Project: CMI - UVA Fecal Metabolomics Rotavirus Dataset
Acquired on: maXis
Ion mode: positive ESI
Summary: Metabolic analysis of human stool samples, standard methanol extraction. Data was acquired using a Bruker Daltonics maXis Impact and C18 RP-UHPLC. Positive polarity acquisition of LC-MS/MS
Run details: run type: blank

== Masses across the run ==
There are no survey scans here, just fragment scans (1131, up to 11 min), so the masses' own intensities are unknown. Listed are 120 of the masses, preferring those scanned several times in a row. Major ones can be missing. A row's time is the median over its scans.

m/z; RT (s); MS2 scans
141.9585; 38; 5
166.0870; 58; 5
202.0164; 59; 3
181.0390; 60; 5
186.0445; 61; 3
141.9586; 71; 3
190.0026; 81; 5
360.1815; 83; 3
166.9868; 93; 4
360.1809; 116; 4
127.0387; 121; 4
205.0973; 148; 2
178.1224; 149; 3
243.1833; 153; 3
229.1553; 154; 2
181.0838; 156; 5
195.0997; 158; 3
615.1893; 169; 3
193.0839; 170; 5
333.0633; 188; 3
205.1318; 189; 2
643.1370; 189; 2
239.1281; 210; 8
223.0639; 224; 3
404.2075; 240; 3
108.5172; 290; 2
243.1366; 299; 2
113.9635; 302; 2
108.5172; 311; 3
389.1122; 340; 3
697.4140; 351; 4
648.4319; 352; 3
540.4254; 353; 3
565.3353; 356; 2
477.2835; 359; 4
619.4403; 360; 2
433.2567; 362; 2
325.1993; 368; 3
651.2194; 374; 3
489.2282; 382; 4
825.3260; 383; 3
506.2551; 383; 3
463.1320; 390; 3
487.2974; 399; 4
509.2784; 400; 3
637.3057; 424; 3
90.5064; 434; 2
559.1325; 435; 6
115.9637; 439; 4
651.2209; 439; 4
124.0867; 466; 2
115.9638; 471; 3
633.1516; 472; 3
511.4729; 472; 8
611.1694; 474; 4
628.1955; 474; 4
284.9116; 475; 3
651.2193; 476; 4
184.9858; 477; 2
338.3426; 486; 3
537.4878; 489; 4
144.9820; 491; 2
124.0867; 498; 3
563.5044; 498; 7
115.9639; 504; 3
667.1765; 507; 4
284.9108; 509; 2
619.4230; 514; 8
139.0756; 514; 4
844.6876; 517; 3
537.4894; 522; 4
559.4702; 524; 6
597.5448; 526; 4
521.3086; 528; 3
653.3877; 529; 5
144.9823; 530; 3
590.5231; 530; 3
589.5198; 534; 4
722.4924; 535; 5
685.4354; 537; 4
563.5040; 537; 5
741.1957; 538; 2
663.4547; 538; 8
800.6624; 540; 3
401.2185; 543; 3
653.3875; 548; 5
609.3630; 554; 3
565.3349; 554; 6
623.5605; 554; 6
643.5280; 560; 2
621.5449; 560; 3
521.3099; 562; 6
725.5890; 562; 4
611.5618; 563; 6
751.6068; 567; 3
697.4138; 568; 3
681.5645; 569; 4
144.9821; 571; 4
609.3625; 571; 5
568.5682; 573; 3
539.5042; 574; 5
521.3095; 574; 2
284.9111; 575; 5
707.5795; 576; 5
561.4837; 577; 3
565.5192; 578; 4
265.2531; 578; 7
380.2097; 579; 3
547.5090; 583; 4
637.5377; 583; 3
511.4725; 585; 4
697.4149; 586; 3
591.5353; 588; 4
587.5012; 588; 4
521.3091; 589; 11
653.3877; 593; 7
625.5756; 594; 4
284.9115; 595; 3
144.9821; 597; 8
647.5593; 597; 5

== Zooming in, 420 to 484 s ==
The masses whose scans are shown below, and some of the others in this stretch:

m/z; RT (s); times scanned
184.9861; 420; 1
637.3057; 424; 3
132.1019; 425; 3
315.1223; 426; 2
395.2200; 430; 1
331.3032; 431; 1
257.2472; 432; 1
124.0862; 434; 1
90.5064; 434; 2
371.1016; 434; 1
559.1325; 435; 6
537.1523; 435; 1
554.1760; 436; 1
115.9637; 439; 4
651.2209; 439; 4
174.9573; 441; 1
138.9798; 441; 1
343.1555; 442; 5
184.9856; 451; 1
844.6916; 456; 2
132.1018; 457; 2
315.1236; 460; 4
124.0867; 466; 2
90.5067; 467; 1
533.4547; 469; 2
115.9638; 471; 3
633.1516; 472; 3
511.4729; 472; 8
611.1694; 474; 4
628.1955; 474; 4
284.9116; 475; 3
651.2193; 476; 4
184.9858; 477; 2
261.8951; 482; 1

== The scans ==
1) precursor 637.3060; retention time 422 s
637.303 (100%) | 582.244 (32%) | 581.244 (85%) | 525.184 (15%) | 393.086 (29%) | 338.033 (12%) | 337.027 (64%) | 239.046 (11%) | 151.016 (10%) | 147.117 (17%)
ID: Mass differences fit C4H8 to 581.244. Assigned ions: 581.244 C29H43O8P2+, 393.086 C15H23O8P2+, 337.027 C18H10O5P+. Tentative composition C33H51O8P2+. Confidence 0.58.
Chance of each structure for C33H50O8P2 [M+H]+:
CC(C)(C)c1ccc(OP2(=O)OCC3(CO2)COP(=O)(Oc2ccc(C(C)(C)C)cc2C(C)(C)C)OC3)c(C(C)(C)C)c1: 0.47
not listed: 0.53

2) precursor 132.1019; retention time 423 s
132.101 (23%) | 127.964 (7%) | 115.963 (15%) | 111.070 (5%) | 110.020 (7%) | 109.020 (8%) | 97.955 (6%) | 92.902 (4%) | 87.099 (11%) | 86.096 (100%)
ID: Mass differences fit CH2O2 to 86.096. [M+H]+ of C6H13NO2; a weak lead is Leucine, CC(C)CC(N)C(=O)O or something close to it. Confidence 0.59. Class: Carboxylic acids and derivatives. This scan alone may not settle the call.

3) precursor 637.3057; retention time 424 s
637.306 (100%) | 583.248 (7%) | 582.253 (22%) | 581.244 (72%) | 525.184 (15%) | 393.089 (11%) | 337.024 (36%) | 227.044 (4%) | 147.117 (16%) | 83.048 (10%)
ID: Mass differences fit C4H8 to 581.244. Assigned product ions: 581.244 C29H43O8P2+, 525.184 C25H35O8P2+, 337.024 C11H15O8P2+, 147.117 C11H15+. Tentative composition C33H51O8P2+. Confidence 0.70.
Chance of each structure for C33H50O8P2 [M+H]+:
CC(C)(C)c1ccc(OP2(=O)OCC3(CO2)COP(=O)(Oc2ccc(C(C)(C)C)cc2C(C)(C)C)OC3)c(C(C)(C)C)c1: 0.48
not listed: 0.52

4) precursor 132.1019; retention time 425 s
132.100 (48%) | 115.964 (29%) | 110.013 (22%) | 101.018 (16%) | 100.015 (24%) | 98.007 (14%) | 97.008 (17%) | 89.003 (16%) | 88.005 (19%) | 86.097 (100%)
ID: Mass differences fit CH2O2 to 86.097. The ion is C6H14NO2+. This scan alone may not settle the call. Some main peaks are unassigned, so the spectrum may be mixed.

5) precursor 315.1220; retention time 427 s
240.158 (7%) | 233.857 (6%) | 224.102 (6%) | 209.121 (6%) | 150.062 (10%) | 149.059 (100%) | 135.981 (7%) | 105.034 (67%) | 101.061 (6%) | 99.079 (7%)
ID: The ion is C18H19O5+. This scan alone may not settle the call.

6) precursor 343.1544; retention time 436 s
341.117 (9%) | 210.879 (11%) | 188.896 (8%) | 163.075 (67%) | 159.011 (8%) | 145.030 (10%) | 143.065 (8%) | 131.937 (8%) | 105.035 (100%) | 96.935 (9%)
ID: Assigned ions: 163.075 C10H11O2+, 105.035 C7H5O+. [M+H]+ of C20H22O5; probably Di(propylene glycol) dibenzoate, CC(COCC(C)OC(=O)c1ccccc1)OC(=O)c1ccccc1 or a near isomer. Confidence 0.79.
Chance of each structure for C20H22O5 [M+H]+:
Di(propylene glycol) dibenzoate, CC(COCC(C)OC(=O)c1ccccc1)OC(=O)c1ccccc1: 0.46
3-(2-benzoyloxypropoxy)propyl benzoate, CC(COCCCOC(=O)c1ccccc1)OC(=O)c1ccccc1: 0.16
3-(3-benzoyloxypropoxy)propyl benzoate, O=C(OCCCOCCCOC(=O)c1ccccc1)c1ccccc1: 0.10
2-(2-benzoyloxypropoxy)propyl benzoate, CC(COC(=O)c1ccccc1)OCC(C)OC(=O)c1ccccc1: 0.10
not listed: 0.18

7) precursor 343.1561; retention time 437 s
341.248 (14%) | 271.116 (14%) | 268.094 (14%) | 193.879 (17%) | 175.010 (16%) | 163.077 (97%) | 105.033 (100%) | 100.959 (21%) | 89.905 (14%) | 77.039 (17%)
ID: The ion is C20H23O5+. Some main peaks are unassigned, so the spectrum may be mixed.

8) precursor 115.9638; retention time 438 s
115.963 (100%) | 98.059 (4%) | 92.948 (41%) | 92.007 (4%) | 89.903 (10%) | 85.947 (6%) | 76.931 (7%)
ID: Likely inorganic or metal-containing ion. Confidence 0.65.

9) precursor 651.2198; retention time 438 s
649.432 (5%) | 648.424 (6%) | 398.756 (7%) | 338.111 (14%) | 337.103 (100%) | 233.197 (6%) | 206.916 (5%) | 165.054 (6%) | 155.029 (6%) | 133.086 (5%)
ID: The ion is C36H36NaO10+. This scan alone may not settle the call. Confidence 0.96.

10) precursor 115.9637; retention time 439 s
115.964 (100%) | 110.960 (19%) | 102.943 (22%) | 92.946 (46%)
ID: Likely inorganic or metal-containing ion. Confidence 0.80.

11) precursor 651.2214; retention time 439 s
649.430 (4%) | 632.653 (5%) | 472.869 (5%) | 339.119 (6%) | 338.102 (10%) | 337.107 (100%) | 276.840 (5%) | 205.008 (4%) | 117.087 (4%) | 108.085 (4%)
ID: Tentative composition C36H36NaO10+. Confidence 0.72.

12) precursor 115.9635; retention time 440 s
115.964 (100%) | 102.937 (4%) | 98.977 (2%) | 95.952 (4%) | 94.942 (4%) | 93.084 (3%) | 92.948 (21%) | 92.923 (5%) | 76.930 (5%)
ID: Likely inorganic or metal-containing ion. Confidence 0.65.

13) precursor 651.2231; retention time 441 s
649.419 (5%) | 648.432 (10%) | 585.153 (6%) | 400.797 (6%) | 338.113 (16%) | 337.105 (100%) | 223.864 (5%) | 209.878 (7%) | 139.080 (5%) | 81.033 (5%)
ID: Assigned product ions: 337.105 C18H18NaO5+, 81.033 C5H5O+. Tentative composition C36H36NaO10+. Confidence 0.60.

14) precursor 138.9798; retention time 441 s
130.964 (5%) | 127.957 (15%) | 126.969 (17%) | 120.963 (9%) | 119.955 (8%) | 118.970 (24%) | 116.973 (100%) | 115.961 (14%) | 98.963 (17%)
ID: Likely inorganic or metal-containing ion. Confidence 0.80.

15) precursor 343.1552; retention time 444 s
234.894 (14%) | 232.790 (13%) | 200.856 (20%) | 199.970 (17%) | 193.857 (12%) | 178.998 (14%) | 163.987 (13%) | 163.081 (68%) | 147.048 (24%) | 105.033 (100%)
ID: [M+H]+ of C20H22O5; best candidate, uncertain: Di(propylene glycol) dibenzoate, CC(COCC(C)OC(=O)c1ccccc1)OC(=O)c1ccccc1. Some main peaks are unassigned, so the spectrum may be mixed.

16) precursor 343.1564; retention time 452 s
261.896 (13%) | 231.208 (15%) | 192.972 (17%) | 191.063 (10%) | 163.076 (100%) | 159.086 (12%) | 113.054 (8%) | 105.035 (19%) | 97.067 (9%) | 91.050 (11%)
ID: [M+H]+ of C20H22O5; best candidate, uncertain: Di(propylene glycol) dibenzoate, CC(COCC(C)OC(=O)c1ccccc1)OC(=O)c1ccccc1. Confidence 0.56.
Chance of each structure for C20H22O5 [M+H]+:
Di(propylene glycol) dibenzoate, CC(COCC(C)OC(=O)c1ccccc1)OC(=O)c1ccccc1: 0.56
2-(2-benzoyloxypropoxy)propyl benzoate, CC(COC(=O)c1ccccc1)OCC(C)OC(=O)c1ccccc1: 0.05
3-(3-benzoyloxypropoxy)propyl benzoate, O=C(OCCCOCCCOC(=O)c1ccccc1)c1ccccc1: 0.05
not listed: 0.34

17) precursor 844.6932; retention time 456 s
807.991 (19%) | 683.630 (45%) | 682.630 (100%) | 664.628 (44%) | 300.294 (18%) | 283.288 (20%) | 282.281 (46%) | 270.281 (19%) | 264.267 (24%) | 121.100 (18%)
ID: Mass differences fit C6H12O6 to 664.628. Fragment formulas: 664.628 C42H82NO4+, 282.281 C18H36NO+, 270.281 C17H36NO+. C48H94NO10+; most likely C48H93NO10 as [M+H]+. No structure assigned. Confidence 0.80.

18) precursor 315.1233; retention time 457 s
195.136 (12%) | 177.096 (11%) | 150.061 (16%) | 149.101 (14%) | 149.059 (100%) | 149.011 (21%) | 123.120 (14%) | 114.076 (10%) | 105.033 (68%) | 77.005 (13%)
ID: [M+H]+ of C18H18O5; probably Diethylene glycol dibenzoate, O=C(OCCOCCOC(=O)c1ccccc1)c1ccccc1 or a near isomer. Confidence 0.75.
Chance of each structure for C18H18O5 [M+H]+:
Diethylene glycol dibenzoate, O=C(OCCOCCOC(=O)c1ccccc1)c1ccccc1: 0.49
not listed: 0.51

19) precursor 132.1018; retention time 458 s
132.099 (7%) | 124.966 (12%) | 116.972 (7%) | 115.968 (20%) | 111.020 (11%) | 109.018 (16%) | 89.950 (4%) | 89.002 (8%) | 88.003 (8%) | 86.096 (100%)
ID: Mass differences fit CH2O2 to 86.096. C6H14NO2+; most likely C6H13NO2 as [M+H]+. No structure assigned. Confidence 0.93. Class: Carboxylic acids and derivatives. This scan alone may not settle the call.
Chance of each structure for C6H13NO2 [M+H]+:
Leucine, CC(C)CC(N)C(=O)O: 0.12
Isoleucine, CCC(C)C(N)C(=O)O: 0.06
Norleucine, CCCCC(N)C(=O)O: 0.04
not listed: 0.78

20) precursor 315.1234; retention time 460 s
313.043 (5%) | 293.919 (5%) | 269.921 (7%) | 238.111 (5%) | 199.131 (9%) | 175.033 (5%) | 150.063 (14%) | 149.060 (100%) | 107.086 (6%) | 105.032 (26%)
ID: [M+H]+ of C18H18O5; best candidate, uncertain: Diethylene glycol dibenzoate, O=C(OCCOCCOC(=O)c1ccccc1)c1ccccc1. This scan alone may not settle the call. Confidence 0.68.
Chance of each structure for C18H18O5 [M+H]+:
Diethylene glycol dibenzoate, O=C(OCCOCCOC(=O)c1ccccc1)c1ccccc1: 0.68
not listed: 0.32

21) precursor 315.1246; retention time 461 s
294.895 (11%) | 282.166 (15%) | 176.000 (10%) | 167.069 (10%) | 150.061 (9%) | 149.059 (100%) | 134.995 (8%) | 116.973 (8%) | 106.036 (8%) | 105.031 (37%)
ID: [M+H]+ of C18H18O5; best candidate, uncertain: Diethylene glycol dibenzoate, O=C(OCCOCCOC(=O)c1ccccc1)c1ccccc1. This scan alone may not settle the call. Confidence 0.68.
Chance of each structure for C18H18O5 [M+H]+:
Diethylene glycol dibenzoate, O=C(OCCOCCOC(=O)c1ccccc1)c1ccccc1: 0.68
not listed: 0.32

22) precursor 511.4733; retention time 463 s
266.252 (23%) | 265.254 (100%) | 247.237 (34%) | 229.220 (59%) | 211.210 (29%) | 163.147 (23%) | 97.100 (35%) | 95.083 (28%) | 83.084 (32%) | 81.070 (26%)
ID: Fragments: 265.254 C18H33O+, 81.070 C6H9+. The ion is C32H63O4+. Some main peaks are unassigned, so the spectrum may be mixed.

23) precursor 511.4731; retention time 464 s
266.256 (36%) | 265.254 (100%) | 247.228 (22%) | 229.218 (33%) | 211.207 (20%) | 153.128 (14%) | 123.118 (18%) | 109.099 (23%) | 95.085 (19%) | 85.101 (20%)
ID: Tentative composition C32H63O4+. This scan alone may not settle the call. Confidence 0.88.

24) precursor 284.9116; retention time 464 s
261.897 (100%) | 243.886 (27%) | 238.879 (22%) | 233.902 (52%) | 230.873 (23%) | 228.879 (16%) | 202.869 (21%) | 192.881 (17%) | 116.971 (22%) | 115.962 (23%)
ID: Likely inorganic or metal-containing ion. Confidence 0.65.

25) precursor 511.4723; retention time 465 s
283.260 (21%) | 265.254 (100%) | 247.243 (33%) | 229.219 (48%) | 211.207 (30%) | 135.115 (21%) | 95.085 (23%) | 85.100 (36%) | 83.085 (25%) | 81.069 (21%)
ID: Tentative composition C32H63O4+. This scan alone may not settle the call. Confidence 0.88.

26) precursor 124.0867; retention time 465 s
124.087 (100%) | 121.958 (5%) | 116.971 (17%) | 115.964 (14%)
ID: The ion is C6H10N3+. This scan alone may not settle the call.

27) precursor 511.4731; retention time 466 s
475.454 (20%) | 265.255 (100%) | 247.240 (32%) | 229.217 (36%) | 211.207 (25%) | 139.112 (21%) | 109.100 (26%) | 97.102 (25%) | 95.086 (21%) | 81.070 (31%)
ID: Mass differences fit 2 H2O to 475.454. Assigned product ions: 229.217 C14H29O2+, 97.102 C7H13+, 81.070 C6H9+. The ion is C32H63O4+.

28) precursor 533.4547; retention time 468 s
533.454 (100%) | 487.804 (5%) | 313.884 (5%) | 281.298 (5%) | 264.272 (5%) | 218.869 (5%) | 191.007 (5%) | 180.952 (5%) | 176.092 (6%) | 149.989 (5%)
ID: The ion is C32H62NaO4+. Another ion of the same compound would help confirm this.

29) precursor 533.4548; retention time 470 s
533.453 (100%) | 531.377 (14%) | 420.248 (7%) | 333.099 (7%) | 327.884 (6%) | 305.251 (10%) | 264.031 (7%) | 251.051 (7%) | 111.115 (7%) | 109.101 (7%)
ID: The ion is C32H62NaO4+. Another ion of the same compound would help confirm this.

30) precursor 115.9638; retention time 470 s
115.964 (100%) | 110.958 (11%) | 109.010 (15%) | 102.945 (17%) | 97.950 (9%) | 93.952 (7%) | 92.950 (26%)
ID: Likely inorganic or metal-containing ion. Confidence 0.80.

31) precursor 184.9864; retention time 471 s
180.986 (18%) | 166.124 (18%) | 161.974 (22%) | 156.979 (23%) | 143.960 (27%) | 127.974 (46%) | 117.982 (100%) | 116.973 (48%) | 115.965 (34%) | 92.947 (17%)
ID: Likely inorganic or metal-containing ion. Confidence 0.65.

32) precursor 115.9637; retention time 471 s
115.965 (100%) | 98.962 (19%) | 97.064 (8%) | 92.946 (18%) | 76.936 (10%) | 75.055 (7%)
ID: Likely inorganic or metal-containing ion. Confidence 0.65.

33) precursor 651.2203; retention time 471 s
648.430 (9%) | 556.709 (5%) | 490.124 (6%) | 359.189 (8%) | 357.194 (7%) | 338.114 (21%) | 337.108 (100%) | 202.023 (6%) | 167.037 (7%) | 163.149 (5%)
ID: Tentative composition C36H36NaO10+. This scan alone may not settle the call. Confidence 0.72.

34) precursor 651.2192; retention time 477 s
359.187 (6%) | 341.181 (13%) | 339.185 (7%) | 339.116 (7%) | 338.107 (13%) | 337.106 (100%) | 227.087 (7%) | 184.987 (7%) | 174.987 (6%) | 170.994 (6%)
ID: Tentative composition C36H36NaO10+. This scan alone may not settle the call. Confidence 0.79.

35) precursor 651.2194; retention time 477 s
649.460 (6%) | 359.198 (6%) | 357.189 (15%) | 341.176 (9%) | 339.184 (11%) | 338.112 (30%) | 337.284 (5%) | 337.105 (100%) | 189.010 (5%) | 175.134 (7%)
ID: Tentative composition C36H36NaO10+. This scan alone may not settle the call. Confidence 0.79.

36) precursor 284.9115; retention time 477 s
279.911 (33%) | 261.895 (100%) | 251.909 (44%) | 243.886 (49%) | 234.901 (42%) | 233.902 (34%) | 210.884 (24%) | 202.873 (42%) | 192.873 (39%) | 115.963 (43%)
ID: Likely inorganic or metal-containing ion. Confidence 0.65.

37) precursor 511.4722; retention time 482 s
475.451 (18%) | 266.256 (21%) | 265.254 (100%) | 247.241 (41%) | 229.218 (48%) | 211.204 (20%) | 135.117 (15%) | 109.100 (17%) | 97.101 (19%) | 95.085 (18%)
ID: Assigned ions: 265.254 C18H33O+, 229.218 C14H29O2+, 97.101 C7H13+. The ion is C32H63O4+. Confidence 1.00. Class: Fatty Acyls.

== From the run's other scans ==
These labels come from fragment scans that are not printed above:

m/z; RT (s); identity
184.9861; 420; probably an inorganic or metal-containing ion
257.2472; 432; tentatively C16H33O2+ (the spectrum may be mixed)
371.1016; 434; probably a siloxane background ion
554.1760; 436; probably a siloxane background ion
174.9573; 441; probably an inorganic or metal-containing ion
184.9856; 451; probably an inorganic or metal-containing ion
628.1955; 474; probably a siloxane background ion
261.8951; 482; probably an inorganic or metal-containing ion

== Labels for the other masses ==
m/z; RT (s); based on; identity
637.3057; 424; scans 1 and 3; tentatively C33H51O8P2+
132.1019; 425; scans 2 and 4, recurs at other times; tentatively Leucine or an isomer, C6H13NO2 [M+H]+ (perhaps background, or a peak's tail)
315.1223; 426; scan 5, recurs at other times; probably C18H19O5+ (perhaps background, or a peak's tail)
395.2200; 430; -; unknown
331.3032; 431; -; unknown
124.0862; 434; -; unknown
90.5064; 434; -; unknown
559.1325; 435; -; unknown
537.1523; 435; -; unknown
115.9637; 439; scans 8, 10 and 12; probably an inorganic or metal-containing ion
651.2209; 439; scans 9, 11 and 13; probably C36H36NaO10+
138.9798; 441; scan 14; probably an inorganic or metal-containing ion
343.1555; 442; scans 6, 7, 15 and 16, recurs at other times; likely Di(propylene glycol) dibenzoate or an isomer, C20H22O5 [M+H]+, usually a lab contaminant (perhaps background, or a peak's tail)
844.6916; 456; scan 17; probably C48H93NO10 [M+H]+
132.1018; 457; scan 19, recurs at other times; probably C6H13NO2 [M+H]+ (perhaps background, or a peak's tail)
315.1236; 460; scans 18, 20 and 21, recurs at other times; likely Diethylene glycol dibenzoate or an isomer, C18H18O5 [M+H]+, usually a lab contaminant (perhaps background, or a peak's tail)
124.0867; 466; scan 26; probably C6H10N3+
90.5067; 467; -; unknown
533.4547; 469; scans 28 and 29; probably C32H62NaO4+
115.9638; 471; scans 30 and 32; probably an inorganic or metal-containing ion
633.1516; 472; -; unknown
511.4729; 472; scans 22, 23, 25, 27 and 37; probably C32H63O4+ (the spectrum may be mixed)
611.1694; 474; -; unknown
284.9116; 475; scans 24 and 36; probably an inorganic or metal-containing ion
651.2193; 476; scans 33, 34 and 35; tentatively C36H36NaO10+
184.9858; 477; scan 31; probably an inorganic or metal-containing ion